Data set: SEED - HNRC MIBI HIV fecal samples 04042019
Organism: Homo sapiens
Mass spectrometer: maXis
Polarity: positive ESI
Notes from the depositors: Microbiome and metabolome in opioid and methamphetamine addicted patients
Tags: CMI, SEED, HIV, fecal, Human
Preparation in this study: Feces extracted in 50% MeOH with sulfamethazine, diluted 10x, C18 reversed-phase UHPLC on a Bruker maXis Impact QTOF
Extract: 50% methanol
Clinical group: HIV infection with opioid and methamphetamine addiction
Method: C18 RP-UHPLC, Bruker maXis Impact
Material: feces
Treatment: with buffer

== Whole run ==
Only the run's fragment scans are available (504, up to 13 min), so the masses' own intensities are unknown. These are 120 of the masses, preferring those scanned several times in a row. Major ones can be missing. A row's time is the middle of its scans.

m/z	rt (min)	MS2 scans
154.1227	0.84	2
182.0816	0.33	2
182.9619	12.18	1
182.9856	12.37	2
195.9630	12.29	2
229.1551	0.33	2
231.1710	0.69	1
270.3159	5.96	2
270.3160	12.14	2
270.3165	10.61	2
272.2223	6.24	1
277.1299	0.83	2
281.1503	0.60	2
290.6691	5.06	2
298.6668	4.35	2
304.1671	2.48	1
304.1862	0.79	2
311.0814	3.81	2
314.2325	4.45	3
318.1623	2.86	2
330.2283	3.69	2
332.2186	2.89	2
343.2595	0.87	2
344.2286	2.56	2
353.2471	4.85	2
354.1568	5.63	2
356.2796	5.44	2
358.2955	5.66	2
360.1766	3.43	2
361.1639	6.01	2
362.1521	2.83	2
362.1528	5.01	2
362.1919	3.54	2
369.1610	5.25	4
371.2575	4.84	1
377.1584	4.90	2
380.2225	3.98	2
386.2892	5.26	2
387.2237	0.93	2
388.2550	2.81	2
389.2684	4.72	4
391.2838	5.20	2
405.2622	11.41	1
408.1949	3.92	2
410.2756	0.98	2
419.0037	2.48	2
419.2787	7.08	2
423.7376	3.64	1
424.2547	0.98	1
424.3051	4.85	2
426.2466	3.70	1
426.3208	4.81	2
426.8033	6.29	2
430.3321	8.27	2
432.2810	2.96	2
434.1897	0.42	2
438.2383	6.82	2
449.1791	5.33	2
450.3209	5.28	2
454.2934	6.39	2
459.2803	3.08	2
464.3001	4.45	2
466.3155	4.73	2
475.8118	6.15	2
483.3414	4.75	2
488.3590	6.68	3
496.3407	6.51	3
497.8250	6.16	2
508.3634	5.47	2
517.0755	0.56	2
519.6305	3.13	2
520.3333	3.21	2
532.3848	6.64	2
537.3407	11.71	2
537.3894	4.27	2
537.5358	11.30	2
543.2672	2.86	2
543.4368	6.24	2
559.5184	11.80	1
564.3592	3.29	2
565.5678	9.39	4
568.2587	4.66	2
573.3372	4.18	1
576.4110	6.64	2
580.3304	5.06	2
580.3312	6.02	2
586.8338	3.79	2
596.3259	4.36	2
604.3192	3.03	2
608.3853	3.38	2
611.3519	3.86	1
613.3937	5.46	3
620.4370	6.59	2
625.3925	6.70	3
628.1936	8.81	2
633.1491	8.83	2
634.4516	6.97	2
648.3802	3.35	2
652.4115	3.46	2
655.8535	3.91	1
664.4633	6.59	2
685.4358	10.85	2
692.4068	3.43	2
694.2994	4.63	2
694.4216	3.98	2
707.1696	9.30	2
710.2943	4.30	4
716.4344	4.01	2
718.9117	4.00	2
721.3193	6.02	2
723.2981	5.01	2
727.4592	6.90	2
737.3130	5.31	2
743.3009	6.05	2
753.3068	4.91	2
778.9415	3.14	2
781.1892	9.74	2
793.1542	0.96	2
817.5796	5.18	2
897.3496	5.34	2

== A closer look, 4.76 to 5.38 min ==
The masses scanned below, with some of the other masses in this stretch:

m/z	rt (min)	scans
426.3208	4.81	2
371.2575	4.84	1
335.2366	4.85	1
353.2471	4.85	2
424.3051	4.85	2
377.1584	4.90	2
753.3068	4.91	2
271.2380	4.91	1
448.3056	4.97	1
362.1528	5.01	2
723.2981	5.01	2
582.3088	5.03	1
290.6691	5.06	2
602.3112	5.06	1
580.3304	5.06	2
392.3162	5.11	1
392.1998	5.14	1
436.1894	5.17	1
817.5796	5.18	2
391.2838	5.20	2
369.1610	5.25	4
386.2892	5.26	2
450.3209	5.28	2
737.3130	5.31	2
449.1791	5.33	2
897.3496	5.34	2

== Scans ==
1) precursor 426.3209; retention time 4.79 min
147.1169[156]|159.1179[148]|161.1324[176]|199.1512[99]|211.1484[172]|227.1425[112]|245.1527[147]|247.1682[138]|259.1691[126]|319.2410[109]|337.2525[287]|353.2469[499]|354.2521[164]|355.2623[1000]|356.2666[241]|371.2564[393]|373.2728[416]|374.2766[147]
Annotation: [M+NH4]+ of C24H40O5; probably cholic acid, CC(CCC(=O)O)C1CCC2C3C(O)CC4CC(O)CCC4(C)C3CC(O)C12C or a near isomer. Likely class: Steroids and steroid derivatives.
Peaks:
- 147.1169 C11H15+
- 159.1179 C12H15+
- 161.1324 C12H17+
- 211.1484 C16H19+
- 227.1425 C16H19O+
- 337.2525 C24H33O+
- 355.2623 C24H35O2+
- 373.2728 C24H37O3+ (loss of 2 H2O + NH3)
Candidates for C24H40O5 [M+NH4]+, with the chance of each:
- cholic acid, CC(CCC(=O)O)C1CCC2C3C(O)CC4CC(O)CCC4(C)C3CC(O)C12C: 0.11
- avicholic acid, CC(CCC(=O)O)C1C(O)CC2C3C(O)CC4CC(O)CCC4(C)C3CCC21C: 0.10
- 1,3,12-Trihydroxycholan-24-oic acid, CC(CCC(=O)O)C1CCC2C3CCC4CC(O)CC(O)C4(C)C3CC(O)C12C: 0.10
- CC(CCC(=O)O)C1CCC2C3C(O)CC4CC(O)CCC4(C)C3C(O)CC12C: 0.08
- 3a,4b,12a-Trihydroxy-5b-cholanoic acid, CC(CCC(=O)O)C1CCC2C3CCC4C(O)C(O)CCC4(C)C3CC(O)C12C: 0.06
- not listed: 0.55

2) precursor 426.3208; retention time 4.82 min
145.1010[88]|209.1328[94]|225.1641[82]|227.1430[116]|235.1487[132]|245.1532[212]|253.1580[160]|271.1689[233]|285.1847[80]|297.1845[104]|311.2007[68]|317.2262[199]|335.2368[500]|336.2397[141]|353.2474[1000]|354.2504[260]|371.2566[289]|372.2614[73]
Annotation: The ion is C24H44NO5+. This scan alone may not settle the call. Some main peaks are unassigned, so the spectrum may be mixed.

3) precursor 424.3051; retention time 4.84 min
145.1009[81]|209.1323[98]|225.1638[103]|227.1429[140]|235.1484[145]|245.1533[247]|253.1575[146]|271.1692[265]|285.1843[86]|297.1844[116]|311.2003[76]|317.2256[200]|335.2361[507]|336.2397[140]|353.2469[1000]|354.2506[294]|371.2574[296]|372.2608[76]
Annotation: Tentatively 7-Ketodeoxycholic acid, CC(CCC(=O)O)C1CCC2C3C(=O)CC4CC(O)CCC4(C)C3CC(O)C12C (C24H38O5, [M+NH4]+).
Peaks:
- 145.1009 C11H13+
- 209.1323 C16H17+
- 225.1638 C17H21+
- 227.1429 C16H19O+
- 311.2003 C21H27O2+
- 335.2361 C24H31O+
- 353.2469 C24H33O2+
- 371.2574 C24H35O3+ (loss of 2 H2O + NH3)
Candidates for C24H38O5 [M+NH4]+, with the chance of each:
- 7-Ketodeoxycholic acid, CC(CCC(=O)O)C1CCC2C3C(=O)CC4CC(O)CCC4(C)C3CC(O)C12C: 0.66
- not listed: 0.34

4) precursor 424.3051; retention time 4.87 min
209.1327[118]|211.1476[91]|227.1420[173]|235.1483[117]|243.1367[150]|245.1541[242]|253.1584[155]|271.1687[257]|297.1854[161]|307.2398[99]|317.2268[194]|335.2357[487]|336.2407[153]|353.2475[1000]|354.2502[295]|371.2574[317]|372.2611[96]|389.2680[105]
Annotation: Tentatively 7-Ketodeoxycholic acid, CC(CCC(=O)O)C1CCC2C3C(=O)CC4CC(O)CCC4(C)C3CC(O)C12C (C24H38O5, [M+NH4]+).
Peaks:
- 209.1327 C16H17+
- 211.1476 C16H19+
- 227.1420 C16H19O+
- 307.2398 C23H31+
- 335.2357 C24H31O+
- 353.2475 C24H33O2+
- 371.2574 C24H35O3+ (loss of 2 H2O + NH3)
- 389.2680 C24H37O4+ (loss of H2O + NH3)
Candidates for C24H38O5 [M+NH4]+, with the chance of each:
- 7-Ketodeoxycholic acid, CC(CCC(=O)O)C1CCC2C3C(=O)CC4CC(O)CCC4(C)C3CC(O)C12C: 0.65
- not listed: 0.35

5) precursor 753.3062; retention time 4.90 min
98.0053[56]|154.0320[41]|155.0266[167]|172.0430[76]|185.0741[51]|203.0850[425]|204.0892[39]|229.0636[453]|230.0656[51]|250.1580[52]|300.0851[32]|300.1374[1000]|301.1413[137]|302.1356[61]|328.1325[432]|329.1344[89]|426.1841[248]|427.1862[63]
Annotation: Tentatively CC(C)C(NC(=O)N(C)Cc1csc(C(C)(O)CO)n1)C(=O)NC(Cc1ccccc1)CC(O)C(Cc1ccccc1)NC(=O)OCc1cncs1 (C37H48N6O7S2, [M+H]+).
Peaks:
- 98.0053 C4H4NS+
- 154.0320 C7H8NOS+
- 155.0266 C6H7N2OS+
- 172.0430 C7H10NO2S+
- 185.0741 C8H13N2OS+
Candidates for C37H48N6O7S2 [M+H]+, with the chance of each:
- CC(C)C(NC(=O)N(C)Cc1csc(C(C)(O)CO)n1)C(=O)NC(Cc1ccccc1)CC(O)C(Cc1ccccc1)NC(=O)OCc1cncs1: 0.63
- CC(C)C(NC(=O)N(C)Cc1csc(C(C)(C)OO)n1)C(=O)NC(Cc1ccccc1)CC(O)C(Cc1ccccc1)NC(=O)OCc1cncs1: 0.08
- not listed: 0.29

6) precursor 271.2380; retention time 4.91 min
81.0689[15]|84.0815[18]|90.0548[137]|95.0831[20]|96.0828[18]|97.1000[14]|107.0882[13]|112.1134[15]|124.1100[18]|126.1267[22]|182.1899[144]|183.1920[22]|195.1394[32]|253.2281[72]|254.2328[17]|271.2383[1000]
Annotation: Tentative composition C15H31N2O2+.
Peaks:
- 81.0689 C6H9+
- 84.0815 C5H10N+
- 90.0548 C3H8NO2+
- 97.1000 C7H13+
- 126.1267 C8H16N+
- 182.1899 C12H24N+ (loss of C3H7NO2)
- 253.2281 C15H29N2O+ (loss of H2O)
- 271.2383 C15H31N2O2+ (precursor)

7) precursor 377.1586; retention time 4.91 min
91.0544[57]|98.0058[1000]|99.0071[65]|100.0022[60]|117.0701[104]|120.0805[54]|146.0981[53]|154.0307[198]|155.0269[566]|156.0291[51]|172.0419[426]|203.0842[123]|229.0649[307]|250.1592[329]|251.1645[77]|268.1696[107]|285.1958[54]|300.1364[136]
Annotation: Small ions: 120.0805 C8H10N+, 117.0701 C9H9+, 100.0022 C3H2NO3+, 91.0544 C7H7+.

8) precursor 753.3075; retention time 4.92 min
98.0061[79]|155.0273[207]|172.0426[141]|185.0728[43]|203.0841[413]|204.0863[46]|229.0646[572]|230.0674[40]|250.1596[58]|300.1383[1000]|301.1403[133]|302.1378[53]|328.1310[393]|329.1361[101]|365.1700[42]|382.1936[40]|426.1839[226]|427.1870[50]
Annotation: Tentatively CC(C)C(NC(=O)N(C)Cc1csc(C(C)(O)CO)n1)C(=O)NC(Cc1ccccc1)CC(O)C(Cc1ccccc1)NC(=O)OCc1cncs1 (C37H48N6O7S2, [M+H]+).
Peaks:
- 98.0061 C4H4NS+
- 155.0273 C6H7N2OS+
- 172.0426 C7H10NO2S+
Candidates for C37H48N6O7S2 [M+H]+, with the chance of each:
- CC(C)C(NC(=O)N(C)Cc1csc(C(C)(O)CO)n1)C(=O)NC(Cc1ccccc1)CC(O)C(Cc1ccccc1)NC(=O)OCc1cncs1: 0.63
- CC(C)C(NC(=O)N(C)Cc1csc(C(C)(C)OO)n1)C(=O)NC(Cc1ccccc1)CC(O)C(Cc1ccccc1)NC(=O)OCc1cncs1: 0.08
- not listed: 0.29

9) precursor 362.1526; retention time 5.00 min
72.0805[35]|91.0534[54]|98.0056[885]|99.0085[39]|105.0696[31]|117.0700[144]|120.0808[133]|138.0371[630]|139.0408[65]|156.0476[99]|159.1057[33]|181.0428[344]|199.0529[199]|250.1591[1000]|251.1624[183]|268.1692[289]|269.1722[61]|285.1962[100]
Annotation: Small ions: 120.0808 C8H10N+, 117.0700 C9H9+.

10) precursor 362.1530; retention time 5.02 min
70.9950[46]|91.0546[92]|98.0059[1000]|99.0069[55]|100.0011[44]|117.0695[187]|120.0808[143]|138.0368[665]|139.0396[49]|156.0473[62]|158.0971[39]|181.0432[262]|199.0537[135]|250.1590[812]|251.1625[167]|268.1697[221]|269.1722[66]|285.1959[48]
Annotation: Small ions: 120.0808 C8H10N+, 117.0695 C9H9+, 91.0546 C7H7+.

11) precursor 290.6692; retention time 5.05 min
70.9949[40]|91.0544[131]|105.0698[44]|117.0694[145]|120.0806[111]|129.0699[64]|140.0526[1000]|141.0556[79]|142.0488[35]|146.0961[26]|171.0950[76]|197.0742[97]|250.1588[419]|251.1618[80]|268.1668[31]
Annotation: Unknown.

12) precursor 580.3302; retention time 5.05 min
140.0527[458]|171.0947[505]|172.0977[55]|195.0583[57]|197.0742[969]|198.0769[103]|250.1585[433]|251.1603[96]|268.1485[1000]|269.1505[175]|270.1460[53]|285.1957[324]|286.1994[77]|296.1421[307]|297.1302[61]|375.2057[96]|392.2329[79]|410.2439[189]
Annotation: [M+H]+ of C32H45N5O3S; a weak lead is CC(C)c1nc(CN(C)C(=O)NC(C(=O)NC(Cc2ccccc2)CC(O)C(N)Cc2ccccc2)C(C)C)cs1 or something close to it. Likely class: Carboxylic acids and derivatives.
Peaks:
- 140.0527 C7H10NS+
- 171.0947 C8H15N2S+
- 195.0583 C9H11N2OS+
- 197.0742 C9H13N2OS+
- 268.1485 C13H22N3OS+
- 285.1957 C18H25N2O+
- 297.1302 C19H21OS+
- 375.2057 C24H27N2O2+
- 392.2329 C24H30N3O2+
- 410.2439 C24H32N3O3+
Candidates for C32H45N5O3S [M+H]+, with the chance of each:
- CC(C)c1nc(CN(C)C(=O)NC(C(=O)NC(Cc2ccccc2)CC(O)C(N)Cc2ccccc2)C(C)C)cs1: 0.48
- not listed: 0.52

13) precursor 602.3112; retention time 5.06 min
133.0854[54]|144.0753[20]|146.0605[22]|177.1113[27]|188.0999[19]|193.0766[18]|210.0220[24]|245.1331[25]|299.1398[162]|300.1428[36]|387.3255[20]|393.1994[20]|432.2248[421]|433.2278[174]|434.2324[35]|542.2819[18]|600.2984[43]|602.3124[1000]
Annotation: Comes out with scan 12, and together they fit one molecule, C32H45N5O3S, as [M+H]+ there and [M+Na]+ here. That would make the ion C32H45N5NaO3S+.
Peaks:
- 144.0753 C3H11N3NaO2+
- 146.0605 C9H8NO+
- 188.0999 C5H15N3NaO3+
- 210.0220 C9H8NO3S+
- 387.3255 C26H43O2+
- 542.2819 C31H41N3NaO2S+ (loss of CH4N2O)
- 602.3124 C32H45N5NaO3S+ (precursor)
Candidates for C32H45N5O3S [M+Na]+, with the chance of each:
- CC(C)c1nc(CN(C)C(=O)NC(C(=O)NC(Cc2ccccc2)CC(O)C(N)Cc2ccccc2)C(C)C)cs1: 0.49
- not listed: 0.51

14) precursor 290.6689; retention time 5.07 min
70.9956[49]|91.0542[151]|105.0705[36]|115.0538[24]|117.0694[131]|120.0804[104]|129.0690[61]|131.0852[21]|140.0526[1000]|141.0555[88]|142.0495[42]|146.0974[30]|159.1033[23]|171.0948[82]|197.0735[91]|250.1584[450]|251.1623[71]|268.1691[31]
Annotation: Unassigned.

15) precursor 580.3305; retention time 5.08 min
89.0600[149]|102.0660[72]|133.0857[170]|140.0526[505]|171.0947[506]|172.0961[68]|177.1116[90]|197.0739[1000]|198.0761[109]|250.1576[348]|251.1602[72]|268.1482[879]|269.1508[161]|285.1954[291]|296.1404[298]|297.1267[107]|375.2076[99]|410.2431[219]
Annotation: [M+H]+ of C32H45N5O3S; a weak lead is CC(C)c1nc(CN(C)C(=O)NC(C(=O)NC(Cc2ccccc2)CC(O)C(N)Cc2ccccc2)C(C)C)cs1 or something close to it.
Peaks:
- 102.0660 C3H8N3O+
- 140.0526 C7H10NS+
- 171.0947 C8H15N2S+
- 197.0739 C9H13N2OS+
- 268.1482 C13H22N3OS+
- 285.1954 C18H25N2O+
- 296.1404 C17H18N3O2+
- 410.2431 C24H32N3O3+
Candidates for C32H45N5O3S [M+H]+, with the chance of each:
- CC(C)c1nc(CN(C)C(=O)NC(C(=O)NC(Cc2ccccc2)CC(O)C(N)Cc2ccccc2)C(C)C)cs1: 0.48
- not listed: 0.52

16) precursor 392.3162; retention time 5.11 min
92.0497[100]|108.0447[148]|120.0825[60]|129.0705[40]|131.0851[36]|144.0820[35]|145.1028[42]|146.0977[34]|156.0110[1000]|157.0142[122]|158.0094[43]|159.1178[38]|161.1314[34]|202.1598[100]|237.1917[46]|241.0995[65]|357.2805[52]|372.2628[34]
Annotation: Tentative composition C24H42NO3+. Some main peaks are unassigned, so the spectrum may be mixed.

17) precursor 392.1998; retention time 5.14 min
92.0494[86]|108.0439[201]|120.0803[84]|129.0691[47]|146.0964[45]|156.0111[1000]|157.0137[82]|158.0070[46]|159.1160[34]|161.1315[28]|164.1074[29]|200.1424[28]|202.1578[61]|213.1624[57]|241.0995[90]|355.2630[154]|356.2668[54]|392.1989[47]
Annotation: [M+H]+ of C20H29N3O3S; a weak lead is CC(C)CN(CC(O)C(N)Cc1ccccc1)S(=O)(=O)c1ccc(N)cc1 or something close to it.
Peaks:
- 92.0494 C6H6N+
- 108.0439 C6H6NO+
- 120.0803 C8H10N+
- 129.0691 C10H9+
- 146.0964 C10H12N+
- 156.0111 C6H6NO2S+
- 202.1578 C14H20N+
- 213.1624 C16H21+
- 241.0995 C11H17N2O2S+
- 392.1989 C20H30N3O3S+ (precursor)
Candidates for C20H29N3O3S [M+H]+, with the chance of each:
- CC(C)CN(CC(O)C(N)Cc1ccccc1)S(=O)(=O)c1ccc(N)cc1: 0.41
- not listed: 0.59

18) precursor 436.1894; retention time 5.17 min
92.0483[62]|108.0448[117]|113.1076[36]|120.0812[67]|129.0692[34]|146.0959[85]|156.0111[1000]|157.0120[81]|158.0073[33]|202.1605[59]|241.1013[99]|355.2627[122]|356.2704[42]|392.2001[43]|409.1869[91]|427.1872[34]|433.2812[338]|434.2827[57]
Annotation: [M+H]+ of C21H29N3O5S, probably CC(C)CN(CC(O)C(Cc1ccccc1)NC(=O)O)S(=O)(=O)c1ccc(N)cc1. Likely class: Benzene and substituted derivatives.
Peaks:
- 92.0483 C6H6N+ (piece *c1ccc(N)cc1)
- 108.0448 C6H6NO+
- 120.0812 C8H10N+
- 146.0959 C10H12N+
- 156.0111 C6H6NO2S+ (piece *S(=O)(=O)c1ccc(N)cc1)
- 202.1605 C14H20N+
- 392.2001 C20H30N3O3S+ (loss of CO2)
Candidates for C21H29N3O5S [M+H]+, with the chance of each:
- CC(C)CN(CC(O)C(Cc1ccccc1)NC(=O)O)S(=O)(=O)c1ccc(N)cc1: 0.71
- not listed: 0.29

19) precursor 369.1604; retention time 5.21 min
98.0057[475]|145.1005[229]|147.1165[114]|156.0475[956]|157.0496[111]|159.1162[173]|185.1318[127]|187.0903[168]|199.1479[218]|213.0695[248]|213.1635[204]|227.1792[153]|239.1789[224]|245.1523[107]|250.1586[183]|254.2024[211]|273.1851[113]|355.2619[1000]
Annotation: Small ions: 147.1165 C11H15+.

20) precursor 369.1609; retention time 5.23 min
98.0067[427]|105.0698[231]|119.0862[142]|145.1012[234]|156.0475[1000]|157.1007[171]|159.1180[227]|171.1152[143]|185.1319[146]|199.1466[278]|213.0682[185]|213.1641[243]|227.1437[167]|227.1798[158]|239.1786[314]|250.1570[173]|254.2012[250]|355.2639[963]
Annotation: Small ions: 159.1180 C12H15+, 157.1007 C12H13+, 145.1012 C11H13+, 119.0862 C9H11+, 105.0698 C8H9+.

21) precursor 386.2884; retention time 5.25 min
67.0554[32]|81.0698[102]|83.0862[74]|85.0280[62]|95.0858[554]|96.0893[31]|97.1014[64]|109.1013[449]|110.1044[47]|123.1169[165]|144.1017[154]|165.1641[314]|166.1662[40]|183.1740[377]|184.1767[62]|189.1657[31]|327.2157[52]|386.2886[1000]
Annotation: C21H40NO5+; most likely C21H39NO5 as [M+H]+. No structure assigned.
Peaks:
- 67.0554 C5H7+
- 81.0698 C6H9+
- 83.0862 C6H11+
- 85.0280 C4H5O2+
- 95.0858 C7H11+
- 97.1014 C7H13+
- 109.1013 C8H13+
- 123.1169 C9H15+
- 144.1017 C7H14NO2+
- 165.1641 C12H21+
- 183.1740 C12H23O+
- 327.2157 C18H31O5+ (loss of C3H9N)
- 386.2886 C21H40NO5+ (precursor)

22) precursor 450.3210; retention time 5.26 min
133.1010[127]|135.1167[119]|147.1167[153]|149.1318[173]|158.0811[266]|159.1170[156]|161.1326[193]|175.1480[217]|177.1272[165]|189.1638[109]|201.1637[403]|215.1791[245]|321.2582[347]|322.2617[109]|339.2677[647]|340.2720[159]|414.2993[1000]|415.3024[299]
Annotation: [M+H]+ of C26H43NO5, probably Glycoursodeoxycholic acid, CC(CCC(=O)NCC(=O)O)C1CCC2C3C(O)CC4CC(O)CCC4(C)C3CCC12C.
Peaks:
- 133.1010 C10H13+
- 135.1167 C10H15+
- 147.1167 C11H15+
- 149.1318 C11H17+
- 158.0811 C7H12NO3+ (piece *C(C)CCC(=O)NCC(=O)O)
- 159.1170 C12H15+
- 161.1326 C12H17+
- 175.1480 C13H19+
- 177.1272 C12H17O+
- 189.1638 C14H21+
- 201.1637 C15H21+
- 215.1791 C16H23+
- 321.2582 C24H33+
- 339.2677 C24H35O+
- 414.2993 C26H40NO3+ (loss of 2 H2O)
Candidates for C26H43NO5 [M+H]+, with the chance of each:
- Glycoursodeoxycholic acid, CC(CCC(=O)NCC(=O)O)C1CCC2C3C(O)CC4CC(O)CCC4(C)C3CCC12C: 0.84
- glycodeoxycholic acid, CC(CCC(=O)NCC(=O)O)C1CCC2C3CCC4CC(O)CCC4(C)C3CC(O)C12C: 0.03
- not listed: 0.13

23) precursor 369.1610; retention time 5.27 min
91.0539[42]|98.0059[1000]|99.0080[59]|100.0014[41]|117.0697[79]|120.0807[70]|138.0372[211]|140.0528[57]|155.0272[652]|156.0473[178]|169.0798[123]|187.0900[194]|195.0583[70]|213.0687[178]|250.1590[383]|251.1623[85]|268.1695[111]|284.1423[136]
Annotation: Small ions: 120.0807 C8H10N+, 117.0697 C9H9+.

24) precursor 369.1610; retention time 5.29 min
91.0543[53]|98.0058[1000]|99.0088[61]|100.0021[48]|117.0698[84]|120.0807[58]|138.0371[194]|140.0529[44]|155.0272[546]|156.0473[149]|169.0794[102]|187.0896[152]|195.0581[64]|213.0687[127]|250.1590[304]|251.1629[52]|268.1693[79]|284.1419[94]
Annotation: Small ions: 120.0807 C8H10N+, 117.0698 C9H9+, 91.0543 C7H7+.

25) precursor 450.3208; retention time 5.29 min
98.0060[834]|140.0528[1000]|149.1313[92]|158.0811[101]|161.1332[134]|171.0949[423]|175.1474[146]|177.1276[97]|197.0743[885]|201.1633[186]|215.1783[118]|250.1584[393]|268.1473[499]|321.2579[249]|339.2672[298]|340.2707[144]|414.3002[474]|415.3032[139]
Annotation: The ion is C26H44NO5+. Some main peaks are unassigned, so the spectrum may be mixed.

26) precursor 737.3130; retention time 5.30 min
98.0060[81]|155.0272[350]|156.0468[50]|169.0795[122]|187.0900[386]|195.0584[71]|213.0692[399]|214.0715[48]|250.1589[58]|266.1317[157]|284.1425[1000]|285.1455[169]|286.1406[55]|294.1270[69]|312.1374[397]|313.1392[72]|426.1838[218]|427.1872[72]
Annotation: Tentatively Hydroxy Ritonavir, CC(C)C(NC(=O)N(C)Cc1csc(C(C)(C)O)n1)C(=O)NC(Cc1ccccc1)CC(O)C(Cc1ccccc1)NC(=O)OCc1cncs1 (C37H48N6O6S2, [M+H]+).
Peaks:
- 98.0060 C4H4NS+
- 155.0272 C6H7N2OS+
- 169.0795 C8H13N2S+
- 187.0900 C8H15N2OS+
- 195.0584 C9H11N2OS+
- 266.1317 C13H20N3OS+
Candidates for C37H48N6O6S2 [M+H]+, with the chance of each:
- Hydroxy Ritonavir, CC(C)C(NC(=O)N(C)Cc1csc(C(C)(C)O)n1)C(=O)NC(Cc1ccccc1)CC(O)C(Cc1ccccc1)NC(=O)OCc1cncs1: 0.67
- not listed: 0.33

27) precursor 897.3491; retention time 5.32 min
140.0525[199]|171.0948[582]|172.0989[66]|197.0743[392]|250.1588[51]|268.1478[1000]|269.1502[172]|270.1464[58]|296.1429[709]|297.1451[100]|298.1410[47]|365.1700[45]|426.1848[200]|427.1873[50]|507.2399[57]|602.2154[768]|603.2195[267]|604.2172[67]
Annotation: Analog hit: Ritonavir | CC(C)c1nc(CN(C)C(=O)NC(C(=O)NC(Cc2ccccc2)CC(O)C(Cc2ccccc2)NC(=O)OCc2cncs2)C(C)C)cs1 | [M+H]+ | delta +176.0321 | +C6H8O6. That gives C43H56N6O11S2 ([M+H]+). Treat the relationship as a lead only.
Peaks:
- 140.0525 C7H10NS+
- 171.0948 C8H15N2S+
- 197.0743 C9H13N2OS+
- 268.1478 C13H22N3OS+

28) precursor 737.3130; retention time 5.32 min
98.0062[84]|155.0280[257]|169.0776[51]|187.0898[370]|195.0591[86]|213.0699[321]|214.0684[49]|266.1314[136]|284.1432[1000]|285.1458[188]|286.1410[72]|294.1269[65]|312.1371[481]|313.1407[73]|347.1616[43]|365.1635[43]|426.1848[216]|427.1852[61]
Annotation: Tentatively Hydroxy Ritonavir, CC(C)C(NC(=O)N(C)Cc1csc(C(C)(C)O)n1)C(=O)NC(Cc1ccccc1)CC(O)C(Cc1ccccc1)NC(=O)OCc1cncs1 (C37H48N6O6S2, [M+H]+). Likely class: Carboxylic acids and derivatives.
Peaks:
- 98.0062 C4H4NS+
- 155.0280 C6H7N2OS+
- 187.0898 C8H15N2OS+
- 195.0591 C9H11N2OS+
- 266.1314 C13H20N3OS+
Candidates for C37H48N6O6S2 [M+H]+, with the chance of each:
- Hydroxy Ritonavir, CC(C)C(NC(=O)N(C)Cc1csc(C(C)(C)O)n1)C(=O)NC(Cc1ccccc1)CC(O)C(Cc1ccccc1)NC(=O)OCc1cncs1: 0.67
- not listed: 0.33

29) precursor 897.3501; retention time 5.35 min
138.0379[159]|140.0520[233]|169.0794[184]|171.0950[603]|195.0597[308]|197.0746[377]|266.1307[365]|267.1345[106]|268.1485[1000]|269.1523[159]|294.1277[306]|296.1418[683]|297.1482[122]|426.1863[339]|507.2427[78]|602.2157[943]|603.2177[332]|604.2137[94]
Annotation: C43H57N6O11S2+; most likely C43H56N6O11S2 as [M+H]+. No structure assigned.
Peaks:
- 138.0379 C7H8NS+
- 140.0520 C7H10NS+
- 169.0794 C8H13N2S+
- 171.0950 C8H15N2S+
- 195.0597 C9H11N2OS+
- 197.0746 C9H13N2OS+
Candidates for C43H56N6O11S2 [M+H]+, with the chance of each:
- CC(C)c1nc(CN(C)C(=O)NC(C(=O)NC(Cc2ccccc2)CC(OC2OC(C(=O)O)C(O)C(O)C2O)C(Cc2ccccc2)NC(=O)OCc2cncs2)C(C)C)cs1: 0.43
- CC(C)c1nc(CN(C)C(=O)NC(C(=O)NC(Cc2ccccc2)C(CC(Cc2ccccc2)NC(=O)OCc2cncs2)OC2OC(C(=O)O)C(O)C(O)C2O)C(C)C)cs1 (in silico): 0.08
- not listed: 0.49

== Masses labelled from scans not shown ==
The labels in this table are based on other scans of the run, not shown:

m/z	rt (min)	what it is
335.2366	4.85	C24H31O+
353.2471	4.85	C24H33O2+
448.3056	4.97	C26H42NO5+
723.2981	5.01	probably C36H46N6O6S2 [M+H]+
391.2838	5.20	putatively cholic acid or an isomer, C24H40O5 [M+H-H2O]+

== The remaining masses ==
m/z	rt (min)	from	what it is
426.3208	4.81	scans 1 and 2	likely cholic acid or an isomer, C24H40O5 [M+NH4]+
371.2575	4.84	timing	probably [M+H-2H2O]+ of the molecule that gives 424.3051 (tentatively 7-Ketodeoxycholic acid)
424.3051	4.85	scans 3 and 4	tentatively 7-Ketodeoxycholic acid, C24H38O5 [M+NH4]+
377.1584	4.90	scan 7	no label
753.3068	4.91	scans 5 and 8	tentatively CC(C)C(NC(=O)N(C)Cc1csc(C(C)(O)CO)n1)C(=O)NC(Cc1ccccc1)CC(O)C(Cc1ccccc1)NC(=O)OCc1cncs1, C37H48N6O7S2 [M+H]+
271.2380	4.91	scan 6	tentatively C15H31N2O2+
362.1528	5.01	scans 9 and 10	no label
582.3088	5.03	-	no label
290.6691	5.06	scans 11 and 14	no label
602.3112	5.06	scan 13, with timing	probably [M+Na]+ of the molecule that gives 580.3304 (C32H45N5O3S)
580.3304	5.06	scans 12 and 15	tentatively CC(C)c1nc(CN(C)C(=O)NC(C(=O)NC(Cc2ccccc2)CC(O)C(N)Cc2ccccc2)C(C)C)cs1 or an isomer, C32H45N5O3S [M+H]+
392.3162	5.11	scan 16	tentatively C24H42NO3+ (the spectrum may be mixed)
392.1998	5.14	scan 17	tentatively CC(C)CN(CC(O)C(N)Cc1ccccc1)S(=O)(=O)c1ccc(N)cc1 or an isomer, C20H29N3O3S [M+H]+
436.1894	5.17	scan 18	likely CC(C)CN(CC(O)C(Cc1ccccc1)NC(=O)O)S(=O)(=O)c1ccc(N)cc1, C21H29N3O5S [M+H]+
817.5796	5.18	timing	probably [2M+H]+ of the molecule that gives 391.2838 (putatively cholic acid or an isomer)
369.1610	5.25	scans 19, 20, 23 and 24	no label
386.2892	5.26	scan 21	probably C21H39NO5 [M+H]+
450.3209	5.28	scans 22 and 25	likely Glycoursodeoxycholic acid, C26H43NO5 [M+H]+
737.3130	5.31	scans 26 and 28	tentatively Hydroxy Ritonavir, C37H48N6O6S2 [M+H]+
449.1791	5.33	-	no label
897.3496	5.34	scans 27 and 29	probably C43H56N6O11S2 [M+H]+

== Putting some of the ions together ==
- At 4.85 min, 2 masses probably come from one molecule, tentatively 7-Ketodeoxycholic acid (C24H38O5): 424.3051 [M+NH4]+ and 371.2575 [M+H-2H2O]+.
- At 5.06 min, 2 masses probably come from one molecule, tentatively CC(C)c1nc(CN(C)C(=O)NC(C(=O)NC(Cc2ccccc2)CC(O)C(N)Cc2ccccc2)C(C)C)cs1 or an isomer (C32H45N5O3S): 580.3304 [M+H]+ and 602.3112 [M+Na]+.
- At 5.20 min, 2 masses probably come from one molecule, putatively cholic acid or an isomer (C24H40O5): 391.2838 [M+H-H2O]+ and 817.5796 [2M+H]+.